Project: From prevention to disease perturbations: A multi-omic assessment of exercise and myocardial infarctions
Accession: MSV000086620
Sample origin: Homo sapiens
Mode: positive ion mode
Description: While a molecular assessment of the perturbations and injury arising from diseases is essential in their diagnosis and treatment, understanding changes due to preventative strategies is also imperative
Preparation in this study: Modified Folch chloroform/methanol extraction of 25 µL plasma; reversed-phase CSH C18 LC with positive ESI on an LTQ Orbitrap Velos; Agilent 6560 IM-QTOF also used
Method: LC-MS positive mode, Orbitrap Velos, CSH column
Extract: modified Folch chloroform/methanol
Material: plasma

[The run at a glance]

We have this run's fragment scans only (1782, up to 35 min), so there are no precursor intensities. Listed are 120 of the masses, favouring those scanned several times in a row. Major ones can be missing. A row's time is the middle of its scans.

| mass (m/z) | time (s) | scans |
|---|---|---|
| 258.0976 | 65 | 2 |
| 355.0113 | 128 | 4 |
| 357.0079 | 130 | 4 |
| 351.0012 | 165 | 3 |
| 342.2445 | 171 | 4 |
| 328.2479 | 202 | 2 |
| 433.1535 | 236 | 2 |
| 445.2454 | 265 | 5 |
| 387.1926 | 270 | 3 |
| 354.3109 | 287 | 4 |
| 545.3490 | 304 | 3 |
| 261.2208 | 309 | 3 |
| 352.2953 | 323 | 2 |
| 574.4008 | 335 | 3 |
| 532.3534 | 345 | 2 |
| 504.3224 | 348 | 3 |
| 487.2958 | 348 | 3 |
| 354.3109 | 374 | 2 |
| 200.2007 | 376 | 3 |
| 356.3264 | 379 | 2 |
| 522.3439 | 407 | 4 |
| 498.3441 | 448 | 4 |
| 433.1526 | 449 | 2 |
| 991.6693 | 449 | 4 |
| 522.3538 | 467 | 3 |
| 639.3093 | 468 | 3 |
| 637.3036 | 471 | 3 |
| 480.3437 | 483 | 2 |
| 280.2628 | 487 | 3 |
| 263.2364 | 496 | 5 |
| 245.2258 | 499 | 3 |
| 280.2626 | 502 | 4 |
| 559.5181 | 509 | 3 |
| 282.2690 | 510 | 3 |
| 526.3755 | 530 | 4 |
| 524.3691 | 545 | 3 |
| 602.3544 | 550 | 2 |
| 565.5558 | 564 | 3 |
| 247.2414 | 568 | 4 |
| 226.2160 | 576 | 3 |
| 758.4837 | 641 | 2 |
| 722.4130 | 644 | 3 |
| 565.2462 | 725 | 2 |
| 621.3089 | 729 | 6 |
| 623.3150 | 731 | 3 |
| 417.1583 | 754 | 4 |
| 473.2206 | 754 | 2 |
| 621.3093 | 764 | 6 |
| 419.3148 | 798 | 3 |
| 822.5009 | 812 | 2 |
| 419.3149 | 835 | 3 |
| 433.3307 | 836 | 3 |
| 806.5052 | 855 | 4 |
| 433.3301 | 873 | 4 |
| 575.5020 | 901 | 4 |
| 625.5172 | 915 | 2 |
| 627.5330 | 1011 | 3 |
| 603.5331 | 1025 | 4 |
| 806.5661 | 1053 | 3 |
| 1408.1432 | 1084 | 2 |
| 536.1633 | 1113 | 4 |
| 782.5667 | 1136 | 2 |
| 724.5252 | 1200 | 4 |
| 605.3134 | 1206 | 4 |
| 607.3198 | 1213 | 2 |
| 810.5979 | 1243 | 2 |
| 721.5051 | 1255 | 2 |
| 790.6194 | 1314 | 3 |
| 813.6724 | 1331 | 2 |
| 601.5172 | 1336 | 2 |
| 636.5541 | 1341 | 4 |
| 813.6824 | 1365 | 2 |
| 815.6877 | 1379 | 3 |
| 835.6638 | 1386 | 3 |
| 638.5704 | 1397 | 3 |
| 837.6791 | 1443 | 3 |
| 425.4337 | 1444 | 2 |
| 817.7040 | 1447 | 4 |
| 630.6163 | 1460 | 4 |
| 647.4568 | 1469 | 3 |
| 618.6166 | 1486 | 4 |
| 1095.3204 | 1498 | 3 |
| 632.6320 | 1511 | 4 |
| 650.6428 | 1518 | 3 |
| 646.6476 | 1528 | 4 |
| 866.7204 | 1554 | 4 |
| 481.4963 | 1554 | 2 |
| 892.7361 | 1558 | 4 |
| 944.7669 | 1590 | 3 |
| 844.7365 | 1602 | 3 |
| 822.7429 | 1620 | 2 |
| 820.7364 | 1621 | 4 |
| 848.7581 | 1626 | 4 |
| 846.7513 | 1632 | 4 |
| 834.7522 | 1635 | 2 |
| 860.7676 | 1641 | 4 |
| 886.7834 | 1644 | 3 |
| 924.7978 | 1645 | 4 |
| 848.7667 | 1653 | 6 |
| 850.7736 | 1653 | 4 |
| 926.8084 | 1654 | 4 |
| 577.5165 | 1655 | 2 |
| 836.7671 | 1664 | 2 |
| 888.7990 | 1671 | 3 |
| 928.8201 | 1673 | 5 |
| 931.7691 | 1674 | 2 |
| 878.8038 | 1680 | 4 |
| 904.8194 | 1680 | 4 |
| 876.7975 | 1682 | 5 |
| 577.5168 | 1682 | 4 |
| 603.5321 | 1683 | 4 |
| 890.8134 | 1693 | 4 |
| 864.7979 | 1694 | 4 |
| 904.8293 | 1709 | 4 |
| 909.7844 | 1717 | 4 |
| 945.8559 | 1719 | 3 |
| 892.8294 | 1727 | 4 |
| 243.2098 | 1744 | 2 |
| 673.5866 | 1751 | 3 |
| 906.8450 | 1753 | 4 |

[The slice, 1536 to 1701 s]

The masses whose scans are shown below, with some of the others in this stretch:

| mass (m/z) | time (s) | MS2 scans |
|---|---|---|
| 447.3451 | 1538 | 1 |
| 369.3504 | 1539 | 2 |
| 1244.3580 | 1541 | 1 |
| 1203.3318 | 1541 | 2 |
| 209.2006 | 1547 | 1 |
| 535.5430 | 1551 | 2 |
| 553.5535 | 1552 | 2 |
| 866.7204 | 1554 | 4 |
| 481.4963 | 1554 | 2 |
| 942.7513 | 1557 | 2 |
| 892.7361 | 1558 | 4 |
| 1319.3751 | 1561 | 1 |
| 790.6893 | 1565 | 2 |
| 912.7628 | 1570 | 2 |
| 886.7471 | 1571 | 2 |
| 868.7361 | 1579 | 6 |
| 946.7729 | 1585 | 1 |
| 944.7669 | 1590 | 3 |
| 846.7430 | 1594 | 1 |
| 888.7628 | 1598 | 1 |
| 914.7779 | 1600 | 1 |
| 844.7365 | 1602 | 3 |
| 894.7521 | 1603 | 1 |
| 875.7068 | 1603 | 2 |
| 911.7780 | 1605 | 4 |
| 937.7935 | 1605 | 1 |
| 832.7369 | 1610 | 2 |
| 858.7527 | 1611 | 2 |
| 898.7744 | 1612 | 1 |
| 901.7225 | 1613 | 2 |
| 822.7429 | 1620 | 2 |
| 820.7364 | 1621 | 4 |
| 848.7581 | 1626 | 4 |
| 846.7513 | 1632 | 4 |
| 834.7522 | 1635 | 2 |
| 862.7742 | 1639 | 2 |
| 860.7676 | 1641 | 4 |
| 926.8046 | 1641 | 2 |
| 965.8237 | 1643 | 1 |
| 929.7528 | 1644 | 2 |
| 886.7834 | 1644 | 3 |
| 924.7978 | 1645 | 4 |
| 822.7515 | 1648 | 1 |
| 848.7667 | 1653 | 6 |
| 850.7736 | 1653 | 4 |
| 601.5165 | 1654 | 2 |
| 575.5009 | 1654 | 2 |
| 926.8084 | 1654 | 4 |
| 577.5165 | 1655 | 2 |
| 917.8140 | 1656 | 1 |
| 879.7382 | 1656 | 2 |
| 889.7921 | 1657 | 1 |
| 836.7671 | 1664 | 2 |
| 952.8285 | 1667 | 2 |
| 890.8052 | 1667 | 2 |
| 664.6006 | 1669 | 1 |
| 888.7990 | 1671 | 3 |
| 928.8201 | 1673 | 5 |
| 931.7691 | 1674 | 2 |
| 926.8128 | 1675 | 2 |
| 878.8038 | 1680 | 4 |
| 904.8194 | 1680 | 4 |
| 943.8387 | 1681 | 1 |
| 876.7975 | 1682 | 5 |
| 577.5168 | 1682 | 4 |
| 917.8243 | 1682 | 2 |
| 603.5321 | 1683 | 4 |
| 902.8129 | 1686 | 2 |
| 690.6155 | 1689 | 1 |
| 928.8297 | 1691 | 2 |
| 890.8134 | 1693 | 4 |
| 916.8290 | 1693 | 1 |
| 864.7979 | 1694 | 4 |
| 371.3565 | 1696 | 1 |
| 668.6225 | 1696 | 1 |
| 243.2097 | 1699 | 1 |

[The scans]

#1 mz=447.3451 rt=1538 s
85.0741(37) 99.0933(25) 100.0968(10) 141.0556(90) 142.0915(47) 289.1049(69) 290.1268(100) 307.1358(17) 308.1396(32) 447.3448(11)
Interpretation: Ion formula probably C28H47O4+. This scan alone may not settle the call. Much of the strong signal is not assigned to this ion.

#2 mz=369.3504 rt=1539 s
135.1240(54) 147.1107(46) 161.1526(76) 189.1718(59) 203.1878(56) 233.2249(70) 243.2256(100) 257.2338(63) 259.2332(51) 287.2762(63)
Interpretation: Ion formula probably C27H45+. This scan alone may not settle the call. Much of the strong signal is not assigned to this ion.

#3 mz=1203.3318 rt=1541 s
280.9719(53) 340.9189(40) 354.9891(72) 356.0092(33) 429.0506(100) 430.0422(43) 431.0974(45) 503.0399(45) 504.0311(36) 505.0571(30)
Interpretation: Reads as siloxane background ion. This scan alone may not settle the call.

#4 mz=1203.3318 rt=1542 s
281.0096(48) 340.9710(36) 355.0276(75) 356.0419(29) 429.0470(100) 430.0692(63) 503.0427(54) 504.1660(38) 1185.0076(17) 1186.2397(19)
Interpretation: Reads as siloxane background ion. This scan alone may not settle the call.

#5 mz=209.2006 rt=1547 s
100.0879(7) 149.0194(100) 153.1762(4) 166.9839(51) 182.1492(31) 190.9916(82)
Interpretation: Composition C13H25N2+; not identified further. This scan alone may not settle the call. Much of the strong signal is not assigned to this ion.

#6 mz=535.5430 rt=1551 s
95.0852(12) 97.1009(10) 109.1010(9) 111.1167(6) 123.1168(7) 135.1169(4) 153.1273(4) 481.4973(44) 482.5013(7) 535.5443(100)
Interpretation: Ion formula probably C36H71O2+. This scan alone may not settle the call.
Ranked candidates for C36H70O2 [M+H]+:
octadecyl octadec-10-enoate, CCCCCCCC=CCCCCCCCCC(=O)OCCCCCCCCCCCCCCCCCC: 4%
tetradecyl (Z)-docos-13-enoate, CCCCCCCCC=CCCCCCCCCCCCC(=O)OCCCCCCCCCCCCCC: 3%
[(Z)-docos-13-enyl] tetradecanoate, CCCCCCCCC=CCCCCCCCCCCCCOC(=O)CCCCCCCCCCCCC: 3%
not listed: 90%
Peak assignments:
m/z 535.5443 precursor
m/z 481.4973 C32H65O2+
m/z 153.1273 C10H17O+
m/z 135.1169 C10H15+
m/z 123.1168 C9H15+
m/z 111.1167 C8H15+
m/z 109.1010 C8H13+
m/z 97.1009 C7H13+
m/z 95.0852 C7H11+

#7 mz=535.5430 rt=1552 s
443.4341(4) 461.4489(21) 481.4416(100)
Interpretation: Ion formula probably C36H71O2+. This scan alone may not settle the call. Much of the strong signal is not assigned to this ion.

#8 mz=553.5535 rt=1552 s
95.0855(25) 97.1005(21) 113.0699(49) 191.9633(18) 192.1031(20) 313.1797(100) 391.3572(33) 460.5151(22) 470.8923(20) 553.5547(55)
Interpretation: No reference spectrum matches. Formula: undetermined. Fragments with one fitting formula: 97.1005 C7H13+, 95.0855 C7H11+.

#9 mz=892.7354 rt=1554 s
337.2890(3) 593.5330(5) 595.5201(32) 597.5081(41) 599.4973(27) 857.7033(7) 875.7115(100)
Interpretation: Likely formula C57H94O6 ([M+NH4]+, ion C57H98NO6+).
Peak assignments:
m/z 875.7115 C57H95O6+
m/z 857.7033 C57H93O5+
m/z 597.5081 C36H69O6+

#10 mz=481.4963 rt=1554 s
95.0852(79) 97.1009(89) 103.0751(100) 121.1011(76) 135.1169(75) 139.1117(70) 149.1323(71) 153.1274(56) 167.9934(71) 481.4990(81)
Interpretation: Tentatively Methyl hentriacontanoate, CCCCCCCCCCCCCCCCCCCCCCCCCCCCCCC(=O)OC or a related isomer (C32H64O2, [M+H]+).
Ranked candidates for C32H64O2 [M+H]+:
Methyl hentriacontanoate, CCCCCCCCCCCCCCCCCCCCCCCCCCCCCCC(=O)OC: 21%
ethyl triacontanoate, CCCCCCCCCCCCCCCCCCCCCCCCCCCCCC(=O)OCC: 5%
hexyl hexacosanoate, CCCCCCCCCCCCCCCCCCCCCCCCCC(=O)OCCCCCC: 4%
not listed: 70%
Peak assignments:
m/z 481.4990 precursor
m/z 153.1274 C10H17O+
m/z 149.1323 C11H17+
m/z 139.1117 C9H15O+
m/z 135.1169 C10H15+
m/z 121.1011 C9H13+
m/z 103.0751 C5H11O2+
m/z 97.1009 C7H13+
m/z 95.0852 C7H11+

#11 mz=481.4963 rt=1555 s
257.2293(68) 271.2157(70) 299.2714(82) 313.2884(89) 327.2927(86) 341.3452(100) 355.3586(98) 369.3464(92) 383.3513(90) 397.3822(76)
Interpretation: Ion formula probably C32H65O2+. This scan alone may not settle the call. Much of the strong signal is not assigned to this ion.

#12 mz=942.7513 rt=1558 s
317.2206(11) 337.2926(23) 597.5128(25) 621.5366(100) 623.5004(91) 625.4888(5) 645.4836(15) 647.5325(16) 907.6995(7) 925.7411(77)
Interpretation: Ion formula probably C61H100NO6+. Likely class: Glycerolipids. This scan alone may not settle the call.
Peak assignments:
m/z 623.5004 C41H67O4+
m/z 621.5366 C46H69+
m/z 597.5128 C39H67NO3+•

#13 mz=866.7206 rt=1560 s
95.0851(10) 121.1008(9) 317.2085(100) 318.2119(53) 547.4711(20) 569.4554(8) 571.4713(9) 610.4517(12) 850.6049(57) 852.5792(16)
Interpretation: Ion formula probably C55H96NO6+.

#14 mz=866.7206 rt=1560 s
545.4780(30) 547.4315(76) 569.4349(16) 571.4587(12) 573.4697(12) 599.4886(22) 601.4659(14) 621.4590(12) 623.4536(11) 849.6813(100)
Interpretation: Ion formula probably C55H96NO6+.

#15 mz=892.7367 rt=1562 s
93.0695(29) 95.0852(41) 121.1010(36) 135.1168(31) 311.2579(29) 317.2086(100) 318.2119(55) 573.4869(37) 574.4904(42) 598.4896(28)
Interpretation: Composition C57H98NO6+; not identified further.
Peak assignments:
m/z 573.4869 C37H65O4+
m/z 311.2579 C19H35O3+
m/z 135.1168 C10H15+
m/z 121.1010 C9H13+
m/z 95.0852 C7H11+
m/z 93.0695 C7H9+

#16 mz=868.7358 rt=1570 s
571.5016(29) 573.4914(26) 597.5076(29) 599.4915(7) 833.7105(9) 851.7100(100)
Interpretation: Ion formula probably C55H98NO6+.
Peak assignments:
m/z 851.7100 C55H95O6+
m/z 597.5076 C36H69O6+

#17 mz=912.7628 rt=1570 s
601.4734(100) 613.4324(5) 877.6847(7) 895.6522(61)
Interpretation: Ion formula probably C57H102NO7+. This scan alone may not settle the call.

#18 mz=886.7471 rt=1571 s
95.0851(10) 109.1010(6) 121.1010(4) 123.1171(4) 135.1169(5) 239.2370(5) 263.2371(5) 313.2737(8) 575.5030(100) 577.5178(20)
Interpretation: Likely formula C55H96O7 ([M+NH4]+, ion C55H100NO7+).
Peak assignments:
m/z 577.5178 C37H69O4+
m/z 575.5030 C37H67O4+
m/z 313.2737 C19H37O3+
m/z 263.2371 C18H31O+
m/z 239.2370 C16H31O+
m/z 135.1169 C10H15+
m/z 123.1171 C9H15+
m/z 121.1010 C9H13+
m/z 109.1010 C8H13+
m/z 95.0851 C7H11+

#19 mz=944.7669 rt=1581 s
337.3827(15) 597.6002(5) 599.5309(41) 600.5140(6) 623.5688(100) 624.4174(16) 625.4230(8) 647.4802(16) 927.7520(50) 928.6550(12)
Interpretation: Ion formula probably C61H102NO6+.

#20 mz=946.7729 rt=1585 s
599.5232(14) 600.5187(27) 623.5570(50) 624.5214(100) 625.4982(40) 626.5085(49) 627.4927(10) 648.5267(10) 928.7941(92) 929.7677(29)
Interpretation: Ion formula probably C61H102NO6+. The selected precursor is its M+2 isotope peak.

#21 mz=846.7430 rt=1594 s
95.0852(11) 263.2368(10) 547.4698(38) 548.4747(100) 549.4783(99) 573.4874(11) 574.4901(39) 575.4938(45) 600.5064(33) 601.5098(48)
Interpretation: Ion formula probably C53H98NO6+. The selected precursor is its M+2 isotope peak.

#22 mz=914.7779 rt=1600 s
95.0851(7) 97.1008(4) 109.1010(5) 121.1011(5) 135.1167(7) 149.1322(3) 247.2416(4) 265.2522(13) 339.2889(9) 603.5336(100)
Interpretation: Ion formula probably C57H104NO7+.
Peak assignments:
m/z 603.5336 C39H71O4+
m/z 339.2889 C21H39O3+
m/z 265.2522 C18H33O+
m/z 135.1167 C10H15+
m/z 121.1011 C9H13+
m/z 109.1010 C8H13+
m/z 95.0851 C7H11+

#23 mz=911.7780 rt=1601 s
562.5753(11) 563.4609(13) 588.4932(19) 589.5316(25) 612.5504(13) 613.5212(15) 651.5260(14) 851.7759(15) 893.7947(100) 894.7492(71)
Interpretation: Ion formula probably C57H103N2O6+. This ion alone may not settle the call.

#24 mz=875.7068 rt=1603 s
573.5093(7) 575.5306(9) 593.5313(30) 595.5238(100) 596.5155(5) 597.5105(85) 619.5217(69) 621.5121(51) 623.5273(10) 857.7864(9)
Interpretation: Likely formula C55H96O6 ([M+Na]+, ion C55H96NaO6+). Likely class: Glycerolipids. This scan alone may not settle the call.
Peak assignments:
m/z 597.5105 C36H69O6+
m/z 595.5238 C35H72NaO5+
m/z 593.5313 C41H69O2+
m/z 573.5093 C34H69O6+

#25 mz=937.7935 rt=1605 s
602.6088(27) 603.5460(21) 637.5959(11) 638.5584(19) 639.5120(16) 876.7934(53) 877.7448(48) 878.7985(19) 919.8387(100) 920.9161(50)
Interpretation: Ion formula probably C59H105N2O6+. This ion alone may not settle the call.

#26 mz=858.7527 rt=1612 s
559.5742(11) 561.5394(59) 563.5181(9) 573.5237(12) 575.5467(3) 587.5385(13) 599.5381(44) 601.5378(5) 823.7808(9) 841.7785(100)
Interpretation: Ion formula probably C54H100NO6+. Much of the strong signal is not assigned to this ion.

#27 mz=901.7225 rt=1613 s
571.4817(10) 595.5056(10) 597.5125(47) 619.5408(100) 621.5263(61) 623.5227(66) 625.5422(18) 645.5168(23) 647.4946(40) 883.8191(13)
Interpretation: Likely formula C57H98O6 ([M+Na]+, ion C57H98NaO6+). This scan alone may not settle the call.
Peak assignments:
m/z 625.5422 C38H73O6+
m/z 621.5263 C42H69O3+
m/z 619.5408 C41H72NaO2+
m/z 571.4817 C39H64NaO+

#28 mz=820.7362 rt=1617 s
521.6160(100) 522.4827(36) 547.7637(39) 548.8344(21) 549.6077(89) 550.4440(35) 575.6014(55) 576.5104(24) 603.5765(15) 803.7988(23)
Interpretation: Ion formula probably C51H98NO6+.

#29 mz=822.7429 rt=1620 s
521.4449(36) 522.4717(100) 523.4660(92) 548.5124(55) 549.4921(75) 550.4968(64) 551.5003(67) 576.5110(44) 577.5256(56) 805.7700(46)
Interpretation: Ion formula probably C51H98NO6+. The selected precursor is its M+2 isotope peak.

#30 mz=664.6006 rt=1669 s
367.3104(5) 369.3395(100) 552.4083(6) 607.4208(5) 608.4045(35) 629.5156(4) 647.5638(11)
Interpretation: Composition C45H78NO2+; not identified further. This ion alone may not settle the call.
Peak assignments:
m/z 369.3395 C26H43N+•

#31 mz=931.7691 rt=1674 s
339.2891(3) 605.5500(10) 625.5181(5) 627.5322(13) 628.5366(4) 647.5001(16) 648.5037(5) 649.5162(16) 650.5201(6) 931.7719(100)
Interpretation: Likely formula C59H104O6 ([M+Na]+, ion C59H104NaO6+).
Peak assignments:
m/z 931.7719 precursor
m/z 647.5001 C41H68NaO4+
m/z 339.2891 C21H39O3+

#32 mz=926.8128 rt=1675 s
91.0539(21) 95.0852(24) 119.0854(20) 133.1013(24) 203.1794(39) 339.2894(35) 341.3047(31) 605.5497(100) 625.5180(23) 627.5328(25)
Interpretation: Appears at about the same time as scan 31, and the two masses fit one molecule, C59H104O6, as [M+Na]+ there and [M+NH4]+ here. Level 3: TG 56:5 | C59H104O6 | [M+NH4]+.
Peak assignments:
m/z 627.5328 C41H71O4+
m/z 625.5180 C41H69O4+
m/z 605.5497 C39H73O4+
m/z 341.3047 C21H41O3+
m/z 339.2894 C21H39O3+
m/z 203.1794 C15H23+
m/z 133.1013 C10H13+
m/z 119.0854 C9H11+
m/z 95.0852 C7H11+
m/z 91.0539 C7H7+

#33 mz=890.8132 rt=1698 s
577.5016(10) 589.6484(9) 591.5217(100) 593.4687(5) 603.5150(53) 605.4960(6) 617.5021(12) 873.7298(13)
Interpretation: Composition C56H108NO6+; not identified further.
Peak assignments:
m/z 591.5217 C37H69NO4+•

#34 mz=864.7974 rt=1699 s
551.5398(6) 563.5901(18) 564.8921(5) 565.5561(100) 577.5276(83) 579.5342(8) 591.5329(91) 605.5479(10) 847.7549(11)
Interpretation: Ion formula probably C54H106NO6+.
Peak assignments:
m/z 605.5479 C39H73O4+
m/z 591.5329 C38H71O4+
m/z 565.5561 C37H73O3+
m/z 551.5398 C36H71O3+

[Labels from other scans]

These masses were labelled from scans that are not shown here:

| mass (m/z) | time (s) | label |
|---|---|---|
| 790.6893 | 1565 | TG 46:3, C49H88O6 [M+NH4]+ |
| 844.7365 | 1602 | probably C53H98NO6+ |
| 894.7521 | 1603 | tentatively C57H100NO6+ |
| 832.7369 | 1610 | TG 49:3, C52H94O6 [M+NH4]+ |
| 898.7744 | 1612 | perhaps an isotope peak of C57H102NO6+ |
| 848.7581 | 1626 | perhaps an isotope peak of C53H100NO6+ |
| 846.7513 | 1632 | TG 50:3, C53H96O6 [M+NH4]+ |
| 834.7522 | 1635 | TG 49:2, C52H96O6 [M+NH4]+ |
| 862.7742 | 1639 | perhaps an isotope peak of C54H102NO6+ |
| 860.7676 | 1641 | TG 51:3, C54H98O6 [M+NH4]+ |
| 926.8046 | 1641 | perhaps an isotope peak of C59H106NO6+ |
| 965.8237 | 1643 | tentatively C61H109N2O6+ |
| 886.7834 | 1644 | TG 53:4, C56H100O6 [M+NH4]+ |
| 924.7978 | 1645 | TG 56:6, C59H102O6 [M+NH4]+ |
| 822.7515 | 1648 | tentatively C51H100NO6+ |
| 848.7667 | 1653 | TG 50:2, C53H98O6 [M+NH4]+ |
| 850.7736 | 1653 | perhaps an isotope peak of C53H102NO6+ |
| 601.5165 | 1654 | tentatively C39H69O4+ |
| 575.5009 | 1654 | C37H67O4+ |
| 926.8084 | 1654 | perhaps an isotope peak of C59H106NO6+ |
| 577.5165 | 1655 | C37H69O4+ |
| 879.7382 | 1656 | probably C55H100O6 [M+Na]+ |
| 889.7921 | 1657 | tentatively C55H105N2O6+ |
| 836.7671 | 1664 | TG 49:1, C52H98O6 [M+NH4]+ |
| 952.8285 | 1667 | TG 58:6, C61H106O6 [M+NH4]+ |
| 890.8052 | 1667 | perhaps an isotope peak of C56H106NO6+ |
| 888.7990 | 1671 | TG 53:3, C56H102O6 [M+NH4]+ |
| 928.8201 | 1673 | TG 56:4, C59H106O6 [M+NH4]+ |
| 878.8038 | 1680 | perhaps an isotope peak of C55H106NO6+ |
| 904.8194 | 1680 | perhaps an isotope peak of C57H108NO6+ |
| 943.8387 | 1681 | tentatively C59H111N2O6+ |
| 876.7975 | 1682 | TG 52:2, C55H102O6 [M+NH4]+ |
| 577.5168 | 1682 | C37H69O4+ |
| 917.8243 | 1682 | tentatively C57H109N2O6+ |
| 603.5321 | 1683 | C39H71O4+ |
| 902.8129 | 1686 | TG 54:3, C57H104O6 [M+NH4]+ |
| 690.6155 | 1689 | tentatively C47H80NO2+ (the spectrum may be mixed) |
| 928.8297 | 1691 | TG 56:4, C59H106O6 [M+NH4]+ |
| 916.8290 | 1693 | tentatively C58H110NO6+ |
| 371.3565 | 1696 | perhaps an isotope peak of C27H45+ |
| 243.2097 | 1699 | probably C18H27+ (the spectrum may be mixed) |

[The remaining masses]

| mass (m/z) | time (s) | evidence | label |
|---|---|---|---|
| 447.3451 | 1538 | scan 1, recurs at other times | tentatively C28H47O4+ (the spectrum may be mixed) (perhaps background, or a peak's tail) |
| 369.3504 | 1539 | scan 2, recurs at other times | tentatively C27H45+ (the spectrum may be mixed) (perhaps background, or a peak's tail) |
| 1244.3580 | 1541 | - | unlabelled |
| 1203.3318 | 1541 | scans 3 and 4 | probably a siloxane background ion |
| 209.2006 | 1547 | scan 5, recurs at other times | probably C13H25N2+ (the spectrum may be mixed) (perhaps background, or a peak's tail) |
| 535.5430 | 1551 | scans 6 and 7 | tentatively C36H71O2+ |
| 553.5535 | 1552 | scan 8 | unlabelled |
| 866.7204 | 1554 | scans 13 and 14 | tentatively C55H96NO6+ |
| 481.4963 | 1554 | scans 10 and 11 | tentatively Methyl hentriacontanoate or an isomer, C32H64O2 [M+H]+ |
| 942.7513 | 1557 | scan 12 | tentatively C61H100NO6+ |
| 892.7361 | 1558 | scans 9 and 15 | probably C57H94O6 [M+NH4]+ |
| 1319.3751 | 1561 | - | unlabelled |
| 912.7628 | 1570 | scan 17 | tentatively C57H102NO7+ |
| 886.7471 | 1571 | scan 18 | probably C55H96O7 [M+NH4]+ |
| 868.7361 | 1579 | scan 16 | tentatively C55H98NO6+ |
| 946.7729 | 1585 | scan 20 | perhaps an isotope peak of C61H102NO6+ |
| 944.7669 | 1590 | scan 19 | tentatively C61H102NO6+ |
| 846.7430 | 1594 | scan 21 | perhaps an isotope peak of C53H98NO6+ |
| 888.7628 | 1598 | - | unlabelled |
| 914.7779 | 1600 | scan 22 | tentatively C57H104NO7+ |
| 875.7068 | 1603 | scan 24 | probably C55H96O6 [M+Na]+ |
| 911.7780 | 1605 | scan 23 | tentatively C57H103N2O6+ |
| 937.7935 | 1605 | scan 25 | tentatively C59H105N2O6+ |
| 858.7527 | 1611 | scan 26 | tentatively C54H100NO6+ (the spectrum may be mixed) |
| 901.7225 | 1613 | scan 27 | probably C57H98O6 [M+Na]+ |
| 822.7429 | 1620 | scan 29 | perhaps an isotope peak of C51H98NO6+ |
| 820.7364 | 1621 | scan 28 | tentatively C51H98NO6+ |
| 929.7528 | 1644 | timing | probably [M+Na]+ of the molecule that gives 924.7978 (TG 56:6) |
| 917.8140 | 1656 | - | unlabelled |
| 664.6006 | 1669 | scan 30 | probably C45H78NO2+ |
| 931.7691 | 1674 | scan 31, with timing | probably [M+Na]+ of the molecule that gives 926.8128 (TG 56:5) |
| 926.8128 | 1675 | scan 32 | TG 56:5, C59H104O6 [M+NH4]+ |
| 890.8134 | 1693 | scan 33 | C56H108NO6+ |
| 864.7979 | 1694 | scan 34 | tentatively C54H106NO6+ |
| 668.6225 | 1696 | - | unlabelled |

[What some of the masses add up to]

- At 1645 s, 2 masses probably come from one molecule, TG 56:6 (C59H102O6): 924.7978 [M+NH4]+ and 929.7528 [M+Na]+.
- At 1675 s, 2 masses probably come from one molecule, TG 56:5 (C59H104O6): 926.8128 [M+NH4]+ and 931.7691 [M+Na]+.